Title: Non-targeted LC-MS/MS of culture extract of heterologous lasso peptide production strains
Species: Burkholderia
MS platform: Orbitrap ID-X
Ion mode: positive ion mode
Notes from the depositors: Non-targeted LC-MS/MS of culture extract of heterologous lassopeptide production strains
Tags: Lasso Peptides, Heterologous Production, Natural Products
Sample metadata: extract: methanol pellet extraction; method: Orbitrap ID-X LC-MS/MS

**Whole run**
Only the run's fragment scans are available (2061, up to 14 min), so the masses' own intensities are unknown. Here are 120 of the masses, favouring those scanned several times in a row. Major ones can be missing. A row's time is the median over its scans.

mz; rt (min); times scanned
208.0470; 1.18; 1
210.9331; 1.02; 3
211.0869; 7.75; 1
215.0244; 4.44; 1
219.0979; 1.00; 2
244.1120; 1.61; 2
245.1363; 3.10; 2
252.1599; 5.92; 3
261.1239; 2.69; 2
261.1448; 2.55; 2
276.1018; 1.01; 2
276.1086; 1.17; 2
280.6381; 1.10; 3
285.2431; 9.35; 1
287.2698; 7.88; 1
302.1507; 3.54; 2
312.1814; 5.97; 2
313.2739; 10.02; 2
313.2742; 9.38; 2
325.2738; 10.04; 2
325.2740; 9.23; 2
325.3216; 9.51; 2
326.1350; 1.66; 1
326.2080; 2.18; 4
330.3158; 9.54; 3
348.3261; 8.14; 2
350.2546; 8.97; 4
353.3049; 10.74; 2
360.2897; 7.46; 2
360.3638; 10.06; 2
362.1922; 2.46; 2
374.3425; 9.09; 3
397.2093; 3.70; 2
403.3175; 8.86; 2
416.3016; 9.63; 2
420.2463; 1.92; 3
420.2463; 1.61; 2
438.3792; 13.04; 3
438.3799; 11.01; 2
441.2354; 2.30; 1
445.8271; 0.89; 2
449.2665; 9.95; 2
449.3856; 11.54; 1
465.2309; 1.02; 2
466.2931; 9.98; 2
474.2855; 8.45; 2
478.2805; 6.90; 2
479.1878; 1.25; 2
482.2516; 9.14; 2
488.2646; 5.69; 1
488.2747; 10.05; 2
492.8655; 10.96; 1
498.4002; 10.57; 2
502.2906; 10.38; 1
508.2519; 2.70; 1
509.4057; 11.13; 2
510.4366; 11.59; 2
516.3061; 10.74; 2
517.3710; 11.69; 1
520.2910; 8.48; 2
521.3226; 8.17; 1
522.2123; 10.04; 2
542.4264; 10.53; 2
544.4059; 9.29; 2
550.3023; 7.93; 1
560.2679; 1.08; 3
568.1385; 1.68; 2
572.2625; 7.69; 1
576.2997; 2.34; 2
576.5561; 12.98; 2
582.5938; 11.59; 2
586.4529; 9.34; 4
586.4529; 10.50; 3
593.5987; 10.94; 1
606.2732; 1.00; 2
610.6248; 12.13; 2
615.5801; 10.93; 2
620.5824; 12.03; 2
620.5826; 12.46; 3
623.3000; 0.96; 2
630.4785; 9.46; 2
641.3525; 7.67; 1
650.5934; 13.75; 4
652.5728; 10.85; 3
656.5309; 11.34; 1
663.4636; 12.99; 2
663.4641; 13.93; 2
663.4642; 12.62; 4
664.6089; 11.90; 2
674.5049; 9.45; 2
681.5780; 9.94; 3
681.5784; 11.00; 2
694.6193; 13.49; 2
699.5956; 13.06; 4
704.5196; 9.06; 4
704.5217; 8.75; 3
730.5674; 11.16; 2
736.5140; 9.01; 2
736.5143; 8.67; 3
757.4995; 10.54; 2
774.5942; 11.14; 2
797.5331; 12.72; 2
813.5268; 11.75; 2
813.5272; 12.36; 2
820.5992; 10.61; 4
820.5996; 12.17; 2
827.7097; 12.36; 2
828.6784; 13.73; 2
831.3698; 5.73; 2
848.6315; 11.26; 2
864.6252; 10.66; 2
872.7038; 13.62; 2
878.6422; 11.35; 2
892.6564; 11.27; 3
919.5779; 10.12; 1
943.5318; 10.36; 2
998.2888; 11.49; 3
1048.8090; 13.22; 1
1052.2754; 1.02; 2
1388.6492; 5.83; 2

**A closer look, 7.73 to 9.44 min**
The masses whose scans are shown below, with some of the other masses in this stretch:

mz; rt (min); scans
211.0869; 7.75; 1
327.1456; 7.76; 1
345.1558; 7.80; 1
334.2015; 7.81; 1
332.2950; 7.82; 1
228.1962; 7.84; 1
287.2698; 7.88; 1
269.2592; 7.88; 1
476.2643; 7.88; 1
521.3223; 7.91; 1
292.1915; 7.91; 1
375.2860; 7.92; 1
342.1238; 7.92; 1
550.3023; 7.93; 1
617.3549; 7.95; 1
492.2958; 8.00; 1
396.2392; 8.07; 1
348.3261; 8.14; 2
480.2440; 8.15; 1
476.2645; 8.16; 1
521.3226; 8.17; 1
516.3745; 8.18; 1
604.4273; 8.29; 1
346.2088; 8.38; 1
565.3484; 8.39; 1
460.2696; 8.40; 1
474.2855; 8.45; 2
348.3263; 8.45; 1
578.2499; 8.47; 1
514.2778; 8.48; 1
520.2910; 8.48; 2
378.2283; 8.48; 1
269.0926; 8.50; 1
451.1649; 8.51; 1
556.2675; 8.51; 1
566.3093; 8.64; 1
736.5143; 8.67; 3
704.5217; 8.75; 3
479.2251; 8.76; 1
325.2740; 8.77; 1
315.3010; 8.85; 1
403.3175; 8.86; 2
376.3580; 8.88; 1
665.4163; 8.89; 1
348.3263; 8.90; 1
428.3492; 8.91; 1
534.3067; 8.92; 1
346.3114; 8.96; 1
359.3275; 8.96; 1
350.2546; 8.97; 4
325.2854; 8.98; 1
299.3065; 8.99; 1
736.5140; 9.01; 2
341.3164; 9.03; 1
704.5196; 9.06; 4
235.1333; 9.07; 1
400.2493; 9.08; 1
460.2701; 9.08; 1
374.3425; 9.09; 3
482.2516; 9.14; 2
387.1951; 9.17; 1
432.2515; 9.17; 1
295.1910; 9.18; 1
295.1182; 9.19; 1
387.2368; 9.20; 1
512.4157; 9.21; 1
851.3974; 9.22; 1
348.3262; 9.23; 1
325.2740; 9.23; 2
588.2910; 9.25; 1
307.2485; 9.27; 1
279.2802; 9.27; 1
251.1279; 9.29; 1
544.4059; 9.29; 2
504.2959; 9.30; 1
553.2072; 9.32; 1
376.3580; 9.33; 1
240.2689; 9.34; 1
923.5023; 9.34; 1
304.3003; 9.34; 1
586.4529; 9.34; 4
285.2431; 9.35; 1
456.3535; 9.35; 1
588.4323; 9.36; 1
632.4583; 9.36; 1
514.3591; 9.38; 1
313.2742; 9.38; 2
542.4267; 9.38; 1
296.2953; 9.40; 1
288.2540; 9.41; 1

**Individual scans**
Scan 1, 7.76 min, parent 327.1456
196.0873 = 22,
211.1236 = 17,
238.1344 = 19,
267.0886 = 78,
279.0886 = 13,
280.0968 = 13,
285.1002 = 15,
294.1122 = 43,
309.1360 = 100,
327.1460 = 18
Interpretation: Tentative composition C17H19N4O3+. Confidence 0.85.
Fragment ions:
m/z 327.1460 C17H19N4O3+ precursor
m/z 294.1122 C16H14N4O2+•
m/z 238.1344 C15H16N3+
m/z 211.1236 C14H15N2+
m/z 196.0873 C12H10N3+

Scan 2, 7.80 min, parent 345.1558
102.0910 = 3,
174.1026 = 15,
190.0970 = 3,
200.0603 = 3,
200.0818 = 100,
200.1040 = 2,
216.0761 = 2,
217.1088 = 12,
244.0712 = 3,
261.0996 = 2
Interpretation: C17H21N4O4+; most likely C17H20N4O4 as [M+H]+. No structure assigned. Confidence 0.71.
Fragment ions:
m/z 217.1088 C11H13N4O+
m/z 200.0818 C11H10N3O+
m/z 174.1026 C10H12N3+

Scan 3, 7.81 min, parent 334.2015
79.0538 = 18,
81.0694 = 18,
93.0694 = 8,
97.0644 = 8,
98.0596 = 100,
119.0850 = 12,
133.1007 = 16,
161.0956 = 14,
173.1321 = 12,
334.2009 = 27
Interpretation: The ion is C19H28NO4+. Confidence 1.00.
Fragment ions:
m/z 334.2009 C19H28NO4+ precursor
m/z 173.1321 C13H17+
m/z 161.0956 C11H13O+
m/z 119.0850 C9H11+
m/z 98.0596 C5H8NO+
m/z 97.0644 C6H9O+
m/z 93.0694 C7H9+
m/z 81.0694 C6H9+
m/z 79.0538 C6H7+

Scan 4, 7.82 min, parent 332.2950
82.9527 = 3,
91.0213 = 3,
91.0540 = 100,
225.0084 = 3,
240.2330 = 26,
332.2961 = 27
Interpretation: The ion is C22H38NO+. Confidence 0.99.
Structure candidates for C22H37NO [M+H]+, most likely first:
N-Benzylpentadecanamide, CCCCCCCCCCCCCCC(=O)NCc1ccccc1 (14%)
CC(C)CCC1(CCNCc2ccccc2)CCOC(C(C)C)C1 (3%)
not listed (83%)
Fragment ions:
m/z 332.2961 C22H38NO+ precursor
m/z 240.2330 C15H30NO+
m/z 91.0540 C7H7+

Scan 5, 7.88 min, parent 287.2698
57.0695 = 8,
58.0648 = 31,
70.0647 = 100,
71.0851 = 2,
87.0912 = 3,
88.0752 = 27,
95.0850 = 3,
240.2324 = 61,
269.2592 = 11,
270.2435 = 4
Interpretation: C16H35N2O2+; most likely C16H34N2O2 as [M+H]+. No structure assigned. Confidence 0.99.
Fragment ions:
m/z 269.2592 C16H33N2O+
m/z 240.2324 C15H30NO+
m/z 88.0752 C4H10NO+
m/z 70.0647 C4H8N+
m/z 58.0648 C3H8N+
m/z 57.0695 C4H9+

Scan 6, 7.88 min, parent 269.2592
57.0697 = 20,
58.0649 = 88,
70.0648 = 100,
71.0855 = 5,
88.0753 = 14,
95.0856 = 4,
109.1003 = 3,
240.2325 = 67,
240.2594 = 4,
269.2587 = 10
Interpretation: Appears at about the same time as scan 5, and the two masses fit one molecule, C16H34N2O2, as [M+H]+ there and [M+H-H2O]+ here. So this ion is probably C16H33N2O+.
Fragment ions:
m/z 269.2587 C16H33N2O+ precursor
m/z 240.2325 C15H30NO+
m/z 88.0753 C4H10NO+
m/z 71.0855 C5H11+
m/z 70.0648 C4H8N+
m/z 58.0649 C3H8N+
m/z 57.0697 C4H9+

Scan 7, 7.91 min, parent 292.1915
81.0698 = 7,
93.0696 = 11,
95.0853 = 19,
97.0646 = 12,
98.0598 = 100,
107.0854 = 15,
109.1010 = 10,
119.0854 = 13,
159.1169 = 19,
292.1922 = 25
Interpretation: The ion is C17H26NO3+. Confidence 1.00.
Fragment ions:
m/z 292.1922 C17H26NO3+ precursor
m/z 159.1169 C12H15+
m/z 119.0854 C9H11+
m/z 109.1010 C8H13+
m/z 107.0854 C8H11+
m/z 98.0598 C5H8NO+
m/z 97.0646 C6H9O+
m/z 95.0853 C7H11+
m/z 93.0696 C7H9+
m/z 81.0698 C6H9+

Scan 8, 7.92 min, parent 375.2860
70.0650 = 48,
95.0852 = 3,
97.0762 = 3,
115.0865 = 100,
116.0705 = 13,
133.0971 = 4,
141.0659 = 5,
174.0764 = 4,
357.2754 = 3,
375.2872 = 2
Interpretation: Tentative composition C19H39N2O5+. Confidence 0.51.
Fragment ions:
m/z 375.2872 C19H39N2O5+ precursor
m/z 174.0764 C7H12NO4+
m/z 141.0659 C6H9N2O2+
m/z 116.0705 C5H10NO2+
m/z 115.0865 C5H11N2O+
m/z 70.0650 C4H8N+

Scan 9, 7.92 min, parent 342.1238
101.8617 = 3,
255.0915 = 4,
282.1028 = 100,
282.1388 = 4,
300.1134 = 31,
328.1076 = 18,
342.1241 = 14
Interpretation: Precursor loses C2H2O to 300.1134, C2H4O2 to 282.1028. Ranked ion formulas (unconfirmed): C21H16N3O2+, score 0.67. Top candidate: [M+H]+ of C21H15N3O2. Under C21H16N3O2+: fragments: 328.1076 C20H14N3O2+, 300.1134 C19H14N3O+, 282.1028 C19H12N3+, 255.0915 C18H11N2+. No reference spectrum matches.

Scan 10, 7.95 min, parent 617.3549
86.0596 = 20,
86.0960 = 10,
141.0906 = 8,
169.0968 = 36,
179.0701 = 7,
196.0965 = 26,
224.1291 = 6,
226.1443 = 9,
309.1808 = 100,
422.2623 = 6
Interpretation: Tentative composition C32H49N4O8+. Confidence 0.61.
Fragment ions:
m/z 309.1808 C16H25N2O4+
m/z 226.1443 C12H20NO3+
m/z 196.0965 C10H14NO3+
m/z 179.0701 C10H11O3+
m/z 169.0968 C8H13N2O2+
m/z 141.0906 C8H13O2+
m/z 86.0960 C5H12N+
m/z 86.0596 C4H8NO+

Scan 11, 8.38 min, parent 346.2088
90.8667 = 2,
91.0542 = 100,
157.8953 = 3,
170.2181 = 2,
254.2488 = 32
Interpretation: Tentative composition C21H29O4+. The selected precursor is its M+1 isotope peak. Confidence 0.88.

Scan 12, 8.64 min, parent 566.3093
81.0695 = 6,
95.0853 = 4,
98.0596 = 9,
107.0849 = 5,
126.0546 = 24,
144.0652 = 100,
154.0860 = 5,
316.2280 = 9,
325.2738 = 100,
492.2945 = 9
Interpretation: Tentative composition C26H49NO10P+. Confidence 0.80.
Structure candidates for C26H48NO10P [M+H]+, most likely first:
CCCCCCCC=CCCCCCCCC(=O)OCC(O)COP(=O)(O)OCC(NC(=O)CC)C(=O)O (16%)
not listed (84%)
Fragment ions:
m/z 325.2738 C20H37O3+
m/z 154.0860 C8H12NO2+
m/z 144.0652 C6H10NO3+
m/z 126.0546 C6H8NO2+
m/z 107.0849 C8H11+
m/z 98.0596 C5H8NO+
m/z 95.0853 C7H11+
m/z 81.0695 C6H9+

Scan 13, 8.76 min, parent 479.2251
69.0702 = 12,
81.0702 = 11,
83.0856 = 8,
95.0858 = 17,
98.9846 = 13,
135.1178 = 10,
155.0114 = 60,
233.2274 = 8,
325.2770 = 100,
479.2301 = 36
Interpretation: Low-mass fragments fit 95.0858 C7H11+, 83.0856 C6H11+, 81.0702 C6H9+, 69.0702 C5H9+. No confident formula. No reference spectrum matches.

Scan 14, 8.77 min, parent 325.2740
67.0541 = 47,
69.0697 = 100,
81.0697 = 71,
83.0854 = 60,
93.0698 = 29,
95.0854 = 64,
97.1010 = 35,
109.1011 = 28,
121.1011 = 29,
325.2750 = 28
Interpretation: The ion is C20H37O3+. Confidence 1.00. Likely class: Glycerolipids.
Fragment ions:
m/z 325.2750 C20H37O3+ precursor
m/z 121.1011 C9H13+
m/z 109.1011 C8H13+
m/z 97.1010 C7H13+
m/z 95.0854 C7H11+
m/z 93.0698 C7H9+
m/z 83.0854 C6H11+
m/z 81.0697 C6H9+
m/z 69.0697 C5H9+
m/z 67.0541 C5H7+

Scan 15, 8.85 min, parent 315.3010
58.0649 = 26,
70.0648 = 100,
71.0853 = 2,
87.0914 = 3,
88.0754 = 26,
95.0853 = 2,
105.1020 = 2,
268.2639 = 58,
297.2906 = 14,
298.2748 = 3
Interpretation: C18H39N2O2+; most likely C18H38N2O2 as [M+H]+. No structure assigned. Confidence 0.99.
Fragment ions:
m/z 297.2906 C18H37N2O+
m/z 268.2639 C17H34NO+
m/z 88.0754 C4H10NO+
m/z 70.0648 C4H8N+
m/z 58.0649 C3H8N+

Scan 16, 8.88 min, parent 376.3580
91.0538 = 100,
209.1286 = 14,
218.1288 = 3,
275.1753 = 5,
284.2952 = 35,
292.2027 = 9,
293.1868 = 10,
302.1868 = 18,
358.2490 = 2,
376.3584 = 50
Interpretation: The ion is C25H46NO+. Confidence 1.00. Likely class: Benzene and substituted derivatives.
Structure candidates for C25H46NO [M]+, most likely first:
benzyl-(2-hydroxyhexadecyl)-dimethylazanium, CCCCCCCCCCCCCCC(O)C[N+](C)(C)Cc1ccccc1 (12%)
C[N+](C)(CCCCCCCCCCCCCCCCO)Cc1ccccc1 (in silico) (9%)
not listed (79%)
Fragment ions:
m/z 376.3584 C25H46NO+ precursor
m/z 284.2952 C18H38NO+
m/z 91.0538 C7H7+

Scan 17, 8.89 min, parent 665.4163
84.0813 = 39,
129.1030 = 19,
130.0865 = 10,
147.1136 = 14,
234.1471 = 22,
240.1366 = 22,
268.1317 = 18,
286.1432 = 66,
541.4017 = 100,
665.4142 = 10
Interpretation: Low-mass fragments fit 130.0865 C6H12NO2+, 84.0813 C5H10N+. Commonly read as 84.0813 (lysine or pipecolate immonium), though other structures fit. No confident formula. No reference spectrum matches.

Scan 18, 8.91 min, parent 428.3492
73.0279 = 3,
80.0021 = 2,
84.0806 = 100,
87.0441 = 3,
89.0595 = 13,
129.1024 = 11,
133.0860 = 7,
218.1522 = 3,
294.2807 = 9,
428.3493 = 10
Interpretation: Tentative composition C23H46N3O4+. This ion alone may not settle the call. Confidence 0.51.
Fragment ions:
m/z 428.3493 C23H46N3O4+ precursor
m/z 129.1024 C6H13N2O+
m/z 84.0806 C5H10N+

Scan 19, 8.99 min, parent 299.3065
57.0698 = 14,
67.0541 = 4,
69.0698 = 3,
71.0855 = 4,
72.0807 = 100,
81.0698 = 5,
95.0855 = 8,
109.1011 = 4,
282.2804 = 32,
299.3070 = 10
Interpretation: C18H39N2O+; most likely C18H38N2O as [M+H]+. No structure assigned. Confidence 0.98. Likely class: Fatty Acyls.
Fragment ions:
m/z 299.3070 C18H39N2O+ precursor
m/z 95.0855 C7H11+
m/z 81.0698 C6H9+
m/z 72.0807 C4H10N+
m/z 57.0698 C4H9+

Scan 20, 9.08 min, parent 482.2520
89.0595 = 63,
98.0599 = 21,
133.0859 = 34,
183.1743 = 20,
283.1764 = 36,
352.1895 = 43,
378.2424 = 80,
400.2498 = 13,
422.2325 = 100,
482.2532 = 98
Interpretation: [M+Na]+ of C26H37NO6; best candidate, uncertain: Spliceostatin E, CC(=O)OC(C)C=CC(=O)NC1CC(C)C(CC=C(C)C=CC2CC(C)=CC(=O)O2)OC1C. Confidence 0.64.
Structure candidates for C26H37NO6 [M+Na]+, most likely first:
Spliceostatin E, CC(=O)OC(C)C=CC(=O)NC1CC(C)C(CC=C(C)C=CC2CC(C)=CC(=O)O2)OC1C (64%)
not listed (36%)
Fragment ions:
m/z 482.2532 C26H37NNaO6+ precursor
m/z 422.2325 C26H32NO4+
m/z 378.2424 C25H32NO2+
m/z 183.1743 C12H23O+
m/z 98.0599 C5H8NO+

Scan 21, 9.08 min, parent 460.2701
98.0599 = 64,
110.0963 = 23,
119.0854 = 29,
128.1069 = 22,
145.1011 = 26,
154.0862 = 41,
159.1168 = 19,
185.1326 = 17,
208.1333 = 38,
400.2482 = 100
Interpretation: Elutes with scan 20, and the two masses fit one molecule, C26H37NO6, as [M+Na]+ there and [M+H]+ here. That would make the ion C26H38NO6+.
Structure candidates, most likely first:
CC(=O)OC(C)C=CC(=O)NC1CC(C)C(CC=C(C)C=CC2OCCC3(CO3)C2O)OC1C as [M+H-H2O]+ (18%)
Spliceostatin E, CC(=O)OC(C)C=CC(=O)NC1CC(C)C(CC=C(C)C=CC2CC(C)=CC(=O)O2)OC1C as [M+H]+ (13%)
not listed (69%)
Fragment ions:
m/z 400.2482 C24H34NO4+
m/z 208.1333 C12H18NO2+
m/z 185.1326 C14H17+
m/z 159.1168 C12H15+
m/z 154.0862 C8H12NO2+
m/z 145.1011 C11H13+
m/z 128.1069 C7H14NO+
m/z 119.0854 C9H11+
m/z 110.0963 C7H12N+
m/z 98.0599 C5H8NO+

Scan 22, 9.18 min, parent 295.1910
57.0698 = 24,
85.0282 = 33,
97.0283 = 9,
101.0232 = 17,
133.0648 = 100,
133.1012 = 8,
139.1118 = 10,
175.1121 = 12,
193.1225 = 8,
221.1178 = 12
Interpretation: The ion is C17H27O4+. Confidence 0.99.
Fragment ions:
m/z 221.1178 C13H17O3+
m/z 193.1225 C12H17O2+
m/z 175.1121 C12H15O+
m/z 139.1118 C9H15O+
m/z 133.0648 C9H9O+
m/z 101.0232 C4H5O3+
m/z 97.0283 C5H5O2+
m/z 85.0282 C4H5O2+
m/z 57.0698 C4H9+

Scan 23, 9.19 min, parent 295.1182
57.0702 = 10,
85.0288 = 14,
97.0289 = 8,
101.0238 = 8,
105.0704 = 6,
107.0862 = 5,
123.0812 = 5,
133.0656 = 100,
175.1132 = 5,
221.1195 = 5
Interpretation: Precursor loses C6H10O5 to 133.0656. Low-mass fragments fit 107.0862 C8H11+, 105.0704 C8H9+, 101.0238 C4H5O3+, 97.0289 C5H5O2+, 85.0288 C4H5O2+, 57.0702 C4H9+. No confident formula. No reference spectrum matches.

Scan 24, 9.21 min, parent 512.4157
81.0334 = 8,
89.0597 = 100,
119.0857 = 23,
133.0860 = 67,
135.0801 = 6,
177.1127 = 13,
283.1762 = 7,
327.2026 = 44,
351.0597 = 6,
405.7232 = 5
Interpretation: C26H58NO8+; most likely C26H54O8 as [M+NH4]+. No structure assigned. Confidence 0.94. Likely class: Organooxygen compounds.
Fragment ions:
m/z 177.1127 C8H17O4+
m/z 135.0801 C9H11O+
m/z 119.0857 C9H11+
m/z 89.0597 C4H9O2+
m/z 81.0334 C5H5O+

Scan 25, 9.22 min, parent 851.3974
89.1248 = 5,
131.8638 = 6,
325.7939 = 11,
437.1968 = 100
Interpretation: Tentative composition C48H60NaO12+. Confidence 0.52.
Fragment ions:
m/z 437.1968 C26H29O6+

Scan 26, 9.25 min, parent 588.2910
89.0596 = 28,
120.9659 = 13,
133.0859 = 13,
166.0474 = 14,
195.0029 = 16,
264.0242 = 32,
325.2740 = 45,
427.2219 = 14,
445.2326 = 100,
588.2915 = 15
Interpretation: Tentative composition C26H48NNaO10P+. Confidence 0.61.
Structure candidates for C26H48NO10P [M+Na]+, most likely first:
CCCCCCCC=CCCCCCCCC(=O)OCC(O)COP(=O)(O)OCC(NC(=O)CC)C(=O)O (13%)
CCCCC=CCCCCCCCC(=O)OCC(O)COP(=O)(O)OCC(NC(=O)CCCCC)C(=O)O (3%)
not listed (84%)
Fragment ions:
m/z 588.2915 C26H48NNaO10P+ precursor
m/z 445.2326 C20H39NaO7P+
m/z 427.2219 C20H37NaO6P+
m/z 325.2740 C20H37O3+
m/z 264.0242 C6H12NNaO7P+
m/z 195.0029 C3H9NaO6P+
m/z 166.0474 C6H9NNaO3+
m/z 89.0596 C4H9O2+

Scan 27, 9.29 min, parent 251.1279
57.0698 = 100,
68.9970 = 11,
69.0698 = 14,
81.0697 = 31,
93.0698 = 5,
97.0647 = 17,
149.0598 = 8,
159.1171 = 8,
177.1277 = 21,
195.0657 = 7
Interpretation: C14H19O4+; most likely C14H18O4 as [M+H]+. No structure assigned. Confidence 0.99.
Structure candidates for C14H18O4 [M+H]+, most likely first:
3,6-ditert-butylfuro[3,2-b]furan-2,5-dione, CC(C)(C)C1=C2OC(=O)C(C(C)(C)C)=C2OC1=O (10%)
1,4-ditert-butylfuro[3,4-c]furan-3,6-dione, CC(C)(C)C1=C2C(=O)OC(C(C)(C)C)=C2C(=O)O1 (7%)
C=CC1(C)COC(=O)C12OC(C(C)CC)=CC2=O (6%)
not listed (77%)
Fragment ions:
m/z 195.0657 C10H11O4+
m/z 177.1277 C12H17O+
m/z 159.1171 C12H15+
m/z 149.0598 C9H9O2+
m/z 97.0647 C6H9O+
m/z 93.0698 C7H9+
m/z 81.0697 C6H9+
m/z 69.0698 C5H9+
m/z 68.9970 C3HO2+
m/z 57.0698 C4H9+

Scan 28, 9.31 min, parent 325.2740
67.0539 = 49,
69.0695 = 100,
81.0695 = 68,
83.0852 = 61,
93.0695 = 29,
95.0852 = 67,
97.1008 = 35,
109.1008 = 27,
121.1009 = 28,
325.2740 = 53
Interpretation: The ion is C20H37O3+. Confidence 1.00. Likely class: Glycerolipids.
Fragment ions:
m/z 325.2740 C20H37O3+ precursor
m/z 121.1009 C9H13+
m/z 109.1008 C8H13+
m/z 97.1008 C7H13+
m/z 95.0852 C7H11+
m/z 93.0695 C7H9+
m/z 83.0852 C6H11+
m/z 81.0695 C6H9+
m/z 69.0695 C5H9+
m/z 67.0539 C5H7+

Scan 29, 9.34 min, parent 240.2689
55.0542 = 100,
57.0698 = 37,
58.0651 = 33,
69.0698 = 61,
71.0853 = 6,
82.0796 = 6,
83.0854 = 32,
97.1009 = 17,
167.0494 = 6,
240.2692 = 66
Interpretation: C16H34N+; most likely C16H33N as [M+H]+. No structure assigned. Confidence 0.89.
Structure candidates for C16H33N [M+H]+, most likely first:
2-decyl-6-methylpiperidine, CCCCCCCCCCC1CCCC(C)N1 (36%)
hexadec-7-en-1-amine, CCCCCCCCC=CCCCCCCN (9%)
not listed (55%)
Fragment ions:
m/z 240.2692 C16H34N+ precursor
m/z 97.1009 C7H13+
m/z 83.0854 C6H11+
m/z 71.0853 C5H11+
m/z 69.0698 C5H9+
m/z 58.0651 C3H8N+
m/z 57.0698 C4H9+
m/z 55.0542 C4H7+

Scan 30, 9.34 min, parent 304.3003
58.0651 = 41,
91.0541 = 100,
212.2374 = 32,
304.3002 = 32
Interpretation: [M]+ of C21H38N: Benzododecinium, CCCCCCCCCCCC[N+](C)(C)Cc1ccccc1, or an isomer much like it. Confidence 0.97. Likely class: Benzene and substituted derivatives.
Fragment ions:
m/z 304.3002 C21H38N+ precursor
m/z 212.2374 C14H30N+
m/z 91.0541 C7H7+
m/z 58.0651 C3H8N+

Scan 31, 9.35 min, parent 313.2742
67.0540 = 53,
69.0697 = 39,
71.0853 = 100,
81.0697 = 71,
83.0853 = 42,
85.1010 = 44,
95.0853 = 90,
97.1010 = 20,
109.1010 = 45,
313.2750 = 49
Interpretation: The ion is C19H37O3+. Confidence 1.00. Likely class: Glycerolipids.
Fragment ions:
m/z 313.2750 C19H37O3+ precursor
m/z 109.1010 C8H13+
m/z 97.1010 C7H13+
m/z 95.0853 C7H11+
m/z 85.1010 C6H13+
m/z 83.0853 C6H11+
m/z 81.0697 C6H9+
m/z 71.0853 C5H11+
m/z 69.0697 C5H9+
m/z 67.0540 C5H7+

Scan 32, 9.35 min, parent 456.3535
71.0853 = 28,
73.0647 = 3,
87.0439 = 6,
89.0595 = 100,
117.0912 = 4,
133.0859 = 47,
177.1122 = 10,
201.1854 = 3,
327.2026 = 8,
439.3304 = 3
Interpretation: C22H50NO8+; most likely C22H46O8 as [M+NH4]+. No structure assigned. Confidence 0.99. Likely class: Organooxygen compounds.
Structure candidates for C22H46O8 [M+NH4]+, most likely first:
CCCCCCCCOCCOCCOCCOCCOCCOCCOCCO (47%)
CCCCC(CC)COCCOCCOCCOCCOCCOCCOCCO (9%)
not listed (44%)
Fragment ions:
m/z 177.1122 C8H17O4+
m/z 89.0595 C4H9O2+
m/z 87.0439 C4H7O2+
m/z 71.0853 C5H11+

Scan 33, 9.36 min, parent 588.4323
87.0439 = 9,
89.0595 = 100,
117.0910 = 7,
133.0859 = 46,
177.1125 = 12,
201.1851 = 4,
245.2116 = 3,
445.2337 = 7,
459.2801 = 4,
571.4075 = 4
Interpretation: C28H62NO11+; most likely C28H58O11 as [M+NH4]+. No structure assigned. Confidence 0.96. Likely class: Organooxygen compounds.
Structure candidates for C28H58O11 [M+NH4]+, most likely first:
CCCCCCCCOCCOCCOCCOCCOCCOCCOCCOCCOCCOCCO (35%)
CCCCC(CC)COCCOCCOCCOCCOCCOCCOCCOCCOCCOCCO (7%)
not listed (58%)
Fragment ions:
m/z 177.1125 C8H17O4+
m/z 117.0910 C6H13O2+
m/z 89.0595 C4H9O2+
m/z 87.0439 C4H7O2+

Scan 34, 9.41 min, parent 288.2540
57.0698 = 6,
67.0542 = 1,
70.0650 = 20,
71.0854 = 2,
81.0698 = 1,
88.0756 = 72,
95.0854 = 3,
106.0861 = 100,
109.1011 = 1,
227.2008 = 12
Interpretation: [M+H]+ of Lauryl diethanolamide (C16H33NO3); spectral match. CCCCCCCCCCCC(=O)N(CCO)CCO Branching and double-bond position are not determined by this spectrum. Compound class: Lipids and lipid-like molecules > Fatty Acyls.
Fragment ions:
m/z 227.2008 C14H27O2+
m/z 109.1011 C8H13+
m/z 106.0861 C4H12NO2+
m/z 95.0854 C7H11+
m/z 88.0756 C4H10NO+
m/z 81.0698 C6H9+
m/z 71.0854 C5H11+
m/z 70.0650 C4H8N+
m/z 67.0542 C5H7+
m/z 57.0698 C4H9+

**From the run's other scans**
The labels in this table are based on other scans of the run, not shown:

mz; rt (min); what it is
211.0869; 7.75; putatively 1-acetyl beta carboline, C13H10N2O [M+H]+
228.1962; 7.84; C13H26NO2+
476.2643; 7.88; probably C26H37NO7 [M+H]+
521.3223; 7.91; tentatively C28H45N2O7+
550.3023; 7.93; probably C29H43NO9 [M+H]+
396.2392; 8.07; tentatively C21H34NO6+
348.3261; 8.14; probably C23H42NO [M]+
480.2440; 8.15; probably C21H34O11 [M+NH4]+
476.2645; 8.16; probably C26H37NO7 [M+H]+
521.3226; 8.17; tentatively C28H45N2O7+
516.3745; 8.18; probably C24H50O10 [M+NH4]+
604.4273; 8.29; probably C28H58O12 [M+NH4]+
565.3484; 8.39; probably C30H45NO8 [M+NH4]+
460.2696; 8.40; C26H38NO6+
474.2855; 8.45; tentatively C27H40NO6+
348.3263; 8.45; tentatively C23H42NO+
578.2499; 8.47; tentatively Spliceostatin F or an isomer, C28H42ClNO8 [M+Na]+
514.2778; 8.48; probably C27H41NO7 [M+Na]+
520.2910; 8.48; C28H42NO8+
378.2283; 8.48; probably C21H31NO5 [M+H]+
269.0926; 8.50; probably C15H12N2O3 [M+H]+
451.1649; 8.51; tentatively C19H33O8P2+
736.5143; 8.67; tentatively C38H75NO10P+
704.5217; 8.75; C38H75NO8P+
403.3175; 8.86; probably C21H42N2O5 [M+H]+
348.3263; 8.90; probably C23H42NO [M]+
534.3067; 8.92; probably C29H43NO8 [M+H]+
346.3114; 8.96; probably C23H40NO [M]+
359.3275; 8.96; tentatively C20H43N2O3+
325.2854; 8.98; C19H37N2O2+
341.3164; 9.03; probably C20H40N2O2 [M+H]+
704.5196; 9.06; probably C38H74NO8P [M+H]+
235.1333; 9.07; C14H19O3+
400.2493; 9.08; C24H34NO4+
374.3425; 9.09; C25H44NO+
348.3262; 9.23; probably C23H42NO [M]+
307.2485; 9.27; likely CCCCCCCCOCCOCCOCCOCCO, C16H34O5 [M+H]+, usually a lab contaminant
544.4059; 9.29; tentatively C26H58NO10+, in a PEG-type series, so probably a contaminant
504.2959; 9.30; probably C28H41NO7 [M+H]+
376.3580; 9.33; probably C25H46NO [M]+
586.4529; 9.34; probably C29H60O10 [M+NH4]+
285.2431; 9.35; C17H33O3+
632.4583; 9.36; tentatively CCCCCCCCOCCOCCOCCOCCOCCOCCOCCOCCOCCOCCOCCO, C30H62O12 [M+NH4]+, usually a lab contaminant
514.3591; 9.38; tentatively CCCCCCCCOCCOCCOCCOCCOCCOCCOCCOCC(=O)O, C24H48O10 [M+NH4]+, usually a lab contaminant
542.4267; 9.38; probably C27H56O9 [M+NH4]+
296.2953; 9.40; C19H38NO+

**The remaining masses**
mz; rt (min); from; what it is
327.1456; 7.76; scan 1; tentatively C17H19N4O3+
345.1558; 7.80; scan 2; probably C17H20N4O4 [M+H]+
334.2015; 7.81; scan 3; C19H28NO4+
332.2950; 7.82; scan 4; C22H38NO+
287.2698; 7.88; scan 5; probably C16H34N2O2 [M+H]+
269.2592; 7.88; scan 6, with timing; probably [M+H-H2O]+ of the molecule that gives 287.2698 (C16H34N2O2)
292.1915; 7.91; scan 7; C17H26NO3+
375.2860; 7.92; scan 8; tentatively C19H39N2O5+
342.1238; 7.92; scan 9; not assigned
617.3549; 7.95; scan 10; tentatively C32H49N4O8+
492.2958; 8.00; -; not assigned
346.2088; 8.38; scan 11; perhaps an isotope peak of C21H29O4+
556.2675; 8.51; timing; probably [M+H]+ of the molecule that gives 578.2499 (tentatively Spliceostatin F or an isomer)
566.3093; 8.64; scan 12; tentatively C26H49NO10P+
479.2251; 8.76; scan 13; not assigned
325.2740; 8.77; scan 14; C20H37O3+
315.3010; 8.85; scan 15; probably C18H38N2O2 [M+H]+
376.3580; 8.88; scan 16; C25H46NO+
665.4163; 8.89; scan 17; not assigned
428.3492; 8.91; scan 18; tentatively C23H46N3O4+
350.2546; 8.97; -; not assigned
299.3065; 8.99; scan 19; probably C18H38N2O [M+H]+
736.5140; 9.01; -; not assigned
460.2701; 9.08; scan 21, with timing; probably [M+H]+ of the molecule that gives 482.2516 (tentatively Spliceostatin E)
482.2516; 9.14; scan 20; tentatively Spliceostatin E, C26H37NO6 [M+Na]+
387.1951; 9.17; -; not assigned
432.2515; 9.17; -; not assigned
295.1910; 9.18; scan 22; C17H27O4+
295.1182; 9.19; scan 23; not assigned
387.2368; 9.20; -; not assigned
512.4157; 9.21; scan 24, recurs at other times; probably C26H54O8 [M+NH4]+ (perhaps background, or a peak's tail)
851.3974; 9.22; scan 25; tentatively C48H60NaO12+
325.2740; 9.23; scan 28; C20H37O3+
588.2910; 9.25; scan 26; tentatively C26H48NNaO10P+
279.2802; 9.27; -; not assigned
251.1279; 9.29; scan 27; probably C14H18O4 [M+H]+
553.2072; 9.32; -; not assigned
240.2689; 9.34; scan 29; probably C16H33N [M+H]+
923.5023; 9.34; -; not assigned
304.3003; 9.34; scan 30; Benzododecinium or an isomer, C21H38N [M]+, usually a lab contaminant
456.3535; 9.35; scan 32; probably C22H46O8 [M+NH4]+, in a PEG-type series, so probably a contaminant
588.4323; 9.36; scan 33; probably C28H58O11 [M+NH4]+, in a PEG-type series, so probably a contaminant
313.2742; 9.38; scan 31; C19H37O3+
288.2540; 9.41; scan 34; putatively Lauryl diethanolamide or an isomer, C16H33NO3 [M+H]+, usually a lab contaminant

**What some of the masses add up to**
- At 7.88 min, 2 masses probably come from one molecule, C16H34N2O2: 287.2698 [M+H]+ and 269.2592 [M+H-H2O]+.
- At 8.47 min, 2 masses probably come from one molecule, tentatively Spliceostatin F or an isomer (C28H42ClNO8): 578.2499 [M+Na]+ and 556.2675 [M+H]+.
- At 9.14 min, 2 masses probably come from one molecule, tentatively Spliceostatin E (C26H37NO6): 482.2516 [M+Na]+ and 460.2701 [M+H]+.